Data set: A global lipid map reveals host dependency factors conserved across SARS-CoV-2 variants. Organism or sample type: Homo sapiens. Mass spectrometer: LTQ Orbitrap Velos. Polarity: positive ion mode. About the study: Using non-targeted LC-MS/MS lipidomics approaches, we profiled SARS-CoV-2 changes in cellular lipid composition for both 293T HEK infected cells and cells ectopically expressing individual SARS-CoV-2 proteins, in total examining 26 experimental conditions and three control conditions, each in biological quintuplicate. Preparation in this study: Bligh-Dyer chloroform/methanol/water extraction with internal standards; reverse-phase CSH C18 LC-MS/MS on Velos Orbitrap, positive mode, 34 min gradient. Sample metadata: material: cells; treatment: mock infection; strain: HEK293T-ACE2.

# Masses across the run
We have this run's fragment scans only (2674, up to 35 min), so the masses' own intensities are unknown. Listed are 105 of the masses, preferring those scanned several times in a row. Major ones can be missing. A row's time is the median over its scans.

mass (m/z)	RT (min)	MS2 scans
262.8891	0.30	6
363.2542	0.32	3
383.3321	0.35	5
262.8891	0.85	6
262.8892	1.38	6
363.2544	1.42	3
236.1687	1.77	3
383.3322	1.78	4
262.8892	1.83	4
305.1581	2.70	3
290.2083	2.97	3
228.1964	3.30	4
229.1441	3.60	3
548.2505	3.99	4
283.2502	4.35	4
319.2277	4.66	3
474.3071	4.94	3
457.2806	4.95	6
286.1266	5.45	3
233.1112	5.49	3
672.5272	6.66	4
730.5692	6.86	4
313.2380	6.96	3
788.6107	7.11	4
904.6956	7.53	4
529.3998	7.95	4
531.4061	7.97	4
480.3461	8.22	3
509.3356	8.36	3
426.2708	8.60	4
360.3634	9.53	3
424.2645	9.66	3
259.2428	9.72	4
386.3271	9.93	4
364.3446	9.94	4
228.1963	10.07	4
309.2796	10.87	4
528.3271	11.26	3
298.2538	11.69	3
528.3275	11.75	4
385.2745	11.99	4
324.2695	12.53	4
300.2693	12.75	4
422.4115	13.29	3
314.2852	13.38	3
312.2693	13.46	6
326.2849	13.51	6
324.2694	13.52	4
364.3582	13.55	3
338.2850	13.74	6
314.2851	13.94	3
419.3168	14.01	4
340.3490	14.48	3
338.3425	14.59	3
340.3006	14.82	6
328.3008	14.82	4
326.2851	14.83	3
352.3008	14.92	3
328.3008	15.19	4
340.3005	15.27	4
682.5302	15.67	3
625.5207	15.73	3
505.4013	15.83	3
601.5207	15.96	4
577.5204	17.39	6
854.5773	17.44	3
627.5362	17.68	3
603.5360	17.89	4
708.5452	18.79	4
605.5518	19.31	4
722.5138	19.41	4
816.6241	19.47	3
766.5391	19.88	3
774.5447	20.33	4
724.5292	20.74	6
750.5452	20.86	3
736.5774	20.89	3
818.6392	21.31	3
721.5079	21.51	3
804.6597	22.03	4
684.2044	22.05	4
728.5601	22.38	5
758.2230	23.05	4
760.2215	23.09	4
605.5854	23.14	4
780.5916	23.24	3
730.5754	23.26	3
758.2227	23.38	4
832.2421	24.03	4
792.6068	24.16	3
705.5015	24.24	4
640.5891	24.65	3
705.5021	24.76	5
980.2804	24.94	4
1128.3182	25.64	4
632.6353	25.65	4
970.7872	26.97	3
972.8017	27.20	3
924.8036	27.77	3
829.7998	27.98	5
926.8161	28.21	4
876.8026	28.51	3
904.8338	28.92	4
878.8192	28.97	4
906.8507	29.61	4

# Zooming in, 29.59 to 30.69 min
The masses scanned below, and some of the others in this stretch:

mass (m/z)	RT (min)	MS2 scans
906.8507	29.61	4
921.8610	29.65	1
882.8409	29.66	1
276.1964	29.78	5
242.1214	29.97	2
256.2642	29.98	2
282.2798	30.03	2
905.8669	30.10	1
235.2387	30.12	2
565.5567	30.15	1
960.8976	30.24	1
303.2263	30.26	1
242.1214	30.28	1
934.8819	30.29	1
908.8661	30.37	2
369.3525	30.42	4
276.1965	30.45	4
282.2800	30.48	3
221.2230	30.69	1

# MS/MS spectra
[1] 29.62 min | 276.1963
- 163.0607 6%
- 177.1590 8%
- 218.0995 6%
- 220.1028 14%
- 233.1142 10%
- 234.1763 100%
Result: Best ion formula, uncertain: C17H26NO2+. Some main peaks are unassigned, so the spectrum may be mixed.

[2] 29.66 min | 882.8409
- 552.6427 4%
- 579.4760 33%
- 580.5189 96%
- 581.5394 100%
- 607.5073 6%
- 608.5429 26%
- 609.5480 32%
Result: Best ion formula, uncertain: C55H110NO6+. The selected precursor is its M+2 isotope peak.

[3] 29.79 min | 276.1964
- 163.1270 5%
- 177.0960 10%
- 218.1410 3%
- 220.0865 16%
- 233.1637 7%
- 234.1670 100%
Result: The ion is C17H26NO2+. A better scan would help confirm this. Some main peaks are unassigned, so the spectrum may be mixed.

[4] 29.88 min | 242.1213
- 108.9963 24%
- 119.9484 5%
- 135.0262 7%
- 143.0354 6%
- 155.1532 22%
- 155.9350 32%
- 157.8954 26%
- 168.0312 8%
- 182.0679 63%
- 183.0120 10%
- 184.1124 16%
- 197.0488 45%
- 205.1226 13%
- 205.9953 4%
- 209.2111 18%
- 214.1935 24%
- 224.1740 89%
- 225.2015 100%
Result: Best ion formula, uncertain: C12H20NO2S+. A better scan would help confirm this. Some main peaks are unassigned, so the spectrum may be mixed.

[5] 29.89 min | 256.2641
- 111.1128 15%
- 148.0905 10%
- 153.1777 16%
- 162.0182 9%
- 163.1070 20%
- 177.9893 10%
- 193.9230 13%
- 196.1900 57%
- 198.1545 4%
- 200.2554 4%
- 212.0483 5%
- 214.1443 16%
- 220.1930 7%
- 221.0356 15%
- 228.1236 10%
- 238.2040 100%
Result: Best ion formula, uncertain: C16H34NO+. A better scan would help confirm this. Some main peaks are unassigned, so the spectrum may be mixed.

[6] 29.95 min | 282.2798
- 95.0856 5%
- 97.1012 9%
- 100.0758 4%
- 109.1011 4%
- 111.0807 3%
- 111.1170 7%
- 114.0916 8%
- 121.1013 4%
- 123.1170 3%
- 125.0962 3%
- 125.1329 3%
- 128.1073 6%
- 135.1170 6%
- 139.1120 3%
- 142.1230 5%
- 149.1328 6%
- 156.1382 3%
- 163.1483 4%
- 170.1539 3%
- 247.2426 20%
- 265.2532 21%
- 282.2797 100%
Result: Tentatively the lipid FA 18:1 amide (C18H35NO, [M+H]+). Confidence 0.61.
Peak formulas, by exact mass: 95.0856: C7H11+ | 97.1012: C7H13+ | 100.0758: C5H10NO+ | 109.1011: C8H13+ | 111.0807: C7H11O+ | 111.1170: C8H15+ | 114.0916: C6H12NO+ | 121.1013: C9H13+ | 123.1170: C9H15+ | 125.0962: C8H13O+ | 125.1329: C9H17+ | 128.1073: C7H14NO+ | 135.1170: C10H15+ | 139.1120: C9H15O+ | 142.1230: C8H16NO+ | 149.1328: C11H17+ | 156.1382: C9H18NO+ | 170.1539: C10H20NO+ | 247.2426: C18H31+ (loss of H2O + NH3) | 265.2532: C18H33O+ (loss of NH3) | 282.2797: precursor

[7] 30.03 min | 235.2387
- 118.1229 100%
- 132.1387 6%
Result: Best ion formula, uncertain: C12H31N2O2+. Confidence 0.67.
Peak formulas, by exact mass: 118.1229: C6H16NO+ | 132.1387: C7H18NO+

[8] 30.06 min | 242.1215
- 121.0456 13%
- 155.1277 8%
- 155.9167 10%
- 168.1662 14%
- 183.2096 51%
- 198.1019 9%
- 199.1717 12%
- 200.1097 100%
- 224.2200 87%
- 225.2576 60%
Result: Best ion formula, uncertain: C12H20NO2S+. A better scan would help confirm this. Some main peaks are unassigned, so the spectrum may be mixed.

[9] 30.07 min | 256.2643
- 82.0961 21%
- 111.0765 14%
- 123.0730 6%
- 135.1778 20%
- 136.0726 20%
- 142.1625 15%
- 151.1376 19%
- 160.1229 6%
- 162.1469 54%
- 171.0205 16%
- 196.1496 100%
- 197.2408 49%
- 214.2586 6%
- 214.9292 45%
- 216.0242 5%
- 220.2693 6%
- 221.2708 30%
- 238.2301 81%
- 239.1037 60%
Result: Best ion formula, uncertain: C16H34NO+. A better scan would help confirm this. Some main peaks are unassigned, so the spectrum may be mixed.

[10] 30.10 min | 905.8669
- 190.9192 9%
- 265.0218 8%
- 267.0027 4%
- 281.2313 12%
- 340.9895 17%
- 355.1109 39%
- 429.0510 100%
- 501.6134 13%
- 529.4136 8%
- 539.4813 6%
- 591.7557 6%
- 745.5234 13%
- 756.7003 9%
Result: Best ion formula, uncertain: C57H113N2O5+. Another ion of the same compound would help confirm this.

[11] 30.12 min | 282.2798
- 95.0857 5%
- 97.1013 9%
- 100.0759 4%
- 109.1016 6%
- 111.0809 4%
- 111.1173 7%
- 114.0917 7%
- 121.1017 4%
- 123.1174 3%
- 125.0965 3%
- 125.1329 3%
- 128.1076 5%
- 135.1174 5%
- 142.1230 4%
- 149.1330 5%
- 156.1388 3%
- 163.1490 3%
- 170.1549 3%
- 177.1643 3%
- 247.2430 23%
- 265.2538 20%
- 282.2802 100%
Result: Tentatively the lipid FA 18:1 amide (C18H35NO, [M+H]+). Confidence 0.61.
Peak formulas, by exact mass: 95.0857: C7H11+ | 97.1013: C7H13+ | 100.0759: C5H10NO+ | 109.1016: C8H13+ | 111.0809: C7H11O+ | 111.1173: C8H15+ | 114.0917: C6H12NO+ | 121.1017: C9H13+ | 123.1174: C9H15+ | 125.0965: C8H13O+ | 125.1329: C9H17+ | 128.1076: C7H14NO+ | 135.1174: C10H15+ | 142.1230: C8H16NO+ | 149.1330: C11H17+ | 156.1388: C9H18NO+ | 170.1549: C10H20NO+ | 247.2430: C18H31+ (loss of H2O + NH3) | 265.2538: C18H33O+ (loss of NH3) | 282.2802: precursor

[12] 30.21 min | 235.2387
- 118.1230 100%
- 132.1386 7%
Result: Best ion formula, uncertain: C12H31N2O2+. Confidence 0.81.
Peak formulas, by exact mass: 118.1230: C6H16NO+ | 132.1386: C7H18NO+

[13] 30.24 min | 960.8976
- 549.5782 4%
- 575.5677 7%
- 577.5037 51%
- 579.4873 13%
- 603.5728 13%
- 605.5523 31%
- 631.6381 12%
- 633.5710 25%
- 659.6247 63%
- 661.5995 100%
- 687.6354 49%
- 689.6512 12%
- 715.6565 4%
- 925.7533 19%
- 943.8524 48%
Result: The ion is C61H118NO6+.

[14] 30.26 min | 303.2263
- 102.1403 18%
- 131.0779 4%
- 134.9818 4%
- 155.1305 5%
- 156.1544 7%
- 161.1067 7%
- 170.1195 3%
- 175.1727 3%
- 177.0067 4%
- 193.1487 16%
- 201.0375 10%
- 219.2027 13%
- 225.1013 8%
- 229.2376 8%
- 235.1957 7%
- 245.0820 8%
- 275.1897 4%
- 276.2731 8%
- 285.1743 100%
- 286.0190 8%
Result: Best ion formula, uncertain: C13H32N2NaO4+. Another ion of the same compound would help confirm this. Some main peaks are unassigned, so the spectrum may be mixed.

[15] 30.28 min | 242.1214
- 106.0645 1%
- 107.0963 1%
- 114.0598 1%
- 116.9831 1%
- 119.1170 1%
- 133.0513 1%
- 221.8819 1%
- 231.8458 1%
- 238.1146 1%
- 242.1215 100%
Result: Best ion formula, uncertain: C12H20NO2S+. A better scan would help confirm this.

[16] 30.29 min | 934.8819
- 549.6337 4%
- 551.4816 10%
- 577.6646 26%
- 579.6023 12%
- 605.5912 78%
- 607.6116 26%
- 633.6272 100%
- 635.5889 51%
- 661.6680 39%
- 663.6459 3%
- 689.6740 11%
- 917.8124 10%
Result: The ion is C59H116NO6+.

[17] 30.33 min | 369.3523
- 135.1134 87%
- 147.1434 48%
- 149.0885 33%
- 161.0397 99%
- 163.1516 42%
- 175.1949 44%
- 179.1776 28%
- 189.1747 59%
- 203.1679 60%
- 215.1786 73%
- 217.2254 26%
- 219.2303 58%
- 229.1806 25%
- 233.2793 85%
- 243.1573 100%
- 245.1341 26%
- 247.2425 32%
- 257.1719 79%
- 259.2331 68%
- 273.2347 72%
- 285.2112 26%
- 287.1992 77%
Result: The ion is C27H45+. A better scan would help confirm this. Some main peaks are unassigned, so the spectrum may be mixed.

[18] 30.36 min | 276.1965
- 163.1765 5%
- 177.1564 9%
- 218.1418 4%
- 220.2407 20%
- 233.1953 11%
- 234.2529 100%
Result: The ion is C17H26NO2+. A better scan would help confirm this. Some main peaks are unassigned, so the spectrum may be mixed.

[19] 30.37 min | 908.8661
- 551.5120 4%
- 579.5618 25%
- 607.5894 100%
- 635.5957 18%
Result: The ion is C57H114NO6+.

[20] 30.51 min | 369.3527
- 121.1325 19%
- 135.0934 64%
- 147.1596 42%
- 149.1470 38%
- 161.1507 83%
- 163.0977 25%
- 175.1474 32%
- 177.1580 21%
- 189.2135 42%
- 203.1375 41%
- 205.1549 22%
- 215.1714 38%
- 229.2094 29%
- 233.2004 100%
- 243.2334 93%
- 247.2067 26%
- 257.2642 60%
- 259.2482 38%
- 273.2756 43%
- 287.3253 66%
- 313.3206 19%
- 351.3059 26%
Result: The ion is C27H45+. A better scan would help confirm this. Some main peaks are unassigned, so the spectrum may be mixed.

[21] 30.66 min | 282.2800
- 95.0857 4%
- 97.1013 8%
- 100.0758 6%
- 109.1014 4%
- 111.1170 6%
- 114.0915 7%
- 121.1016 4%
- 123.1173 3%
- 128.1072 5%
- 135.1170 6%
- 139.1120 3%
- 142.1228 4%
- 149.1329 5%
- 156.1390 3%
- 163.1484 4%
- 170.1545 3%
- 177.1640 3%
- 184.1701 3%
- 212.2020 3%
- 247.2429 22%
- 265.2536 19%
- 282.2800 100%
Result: Tentatively the lipid FA 18:1 amide (C18H35NO, [M+H]+). Confidence 0.61.
Peak formulas, by exact mass: 95.0857: C7H11+ | 97.1013: C7H13+ | 100.0758: C5H10NO+ | 109.1014: C8H13+ | 111.1170: C8H15+ | 114.0915: C6H12NO+ | 121.1016: C9H13+ | 123.1173: C9H15+ | 128.1072: C7H14NO+ | 135.1170: C10H15+ | 139.1120: C9H15O+ | 142.1228: C8H16NO+ | 149.1329: C11H17+ | 156.1390: C9H18NO+ | 170.1545: C10H20NO+ | 184.1701: C11H22NO+ (loss of C7H14) | 212.2020: C13H26NO+ (loss of C5H10) | 247.2429: C18H31+ (loss of H2O + NH3) | 265.2536: C18H33O+ (loss of NH3) | 282.2800: precursor

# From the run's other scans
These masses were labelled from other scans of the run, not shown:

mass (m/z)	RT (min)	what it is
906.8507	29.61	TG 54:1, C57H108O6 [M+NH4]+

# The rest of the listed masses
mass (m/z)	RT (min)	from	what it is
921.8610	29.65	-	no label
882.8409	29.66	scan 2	perhaps an isotope peak of C55H110NO6+
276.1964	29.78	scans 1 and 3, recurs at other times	tentatively C17H26NO2+ (the spectrum may be mixed) (perhaps background, or a peak's tail)
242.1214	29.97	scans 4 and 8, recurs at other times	tentatively C12H20NO2S+ (the spectrum may be mixed) (perhaps background, or a peak's tail)
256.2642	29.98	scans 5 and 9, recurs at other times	tentatively C16H34NO+ (the spectrum may be mixed) (perhaps background, or a peak's tail)
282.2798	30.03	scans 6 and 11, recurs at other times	tentatively FA 18:1 amide, C18H35NO [M+H]+, usually a lab contaminant (perhaps background, or a peak's tail)
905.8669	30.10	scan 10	tentatively C57H113N2O5+
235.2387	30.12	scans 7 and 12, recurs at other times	tentatively C12H31N2O2+ (perhaps background, or a peak's tail)
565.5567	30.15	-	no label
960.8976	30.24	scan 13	probably C61H118NO6+
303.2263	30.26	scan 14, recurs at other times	tentatively C13H32N2NaO4+ (the spectrum may be mixed) (perhaps background, or a peak's tail)
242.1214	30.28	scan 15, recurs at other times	tentatively C12H20NO2S+ (perhaps background, or a peak's tail)
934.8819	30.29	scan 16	probably C59H116NO6+
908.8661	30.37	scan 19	probably C57H114NO6+
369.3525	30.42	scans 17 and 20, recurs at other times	probably C27H45+ (the spectrum may be mixed) (perhaps background, or a peak's tail)
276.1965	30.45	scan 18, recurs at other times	probably C17H26NO2+ (the spectrum may be mixed) (perhaps background, or a peak's tail)
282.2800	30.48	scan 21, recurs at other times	tentatively FA 18:1 amide, C18H35NO [M+H]+, usually a lab contaminant (perhaps background, or a peak's tail)
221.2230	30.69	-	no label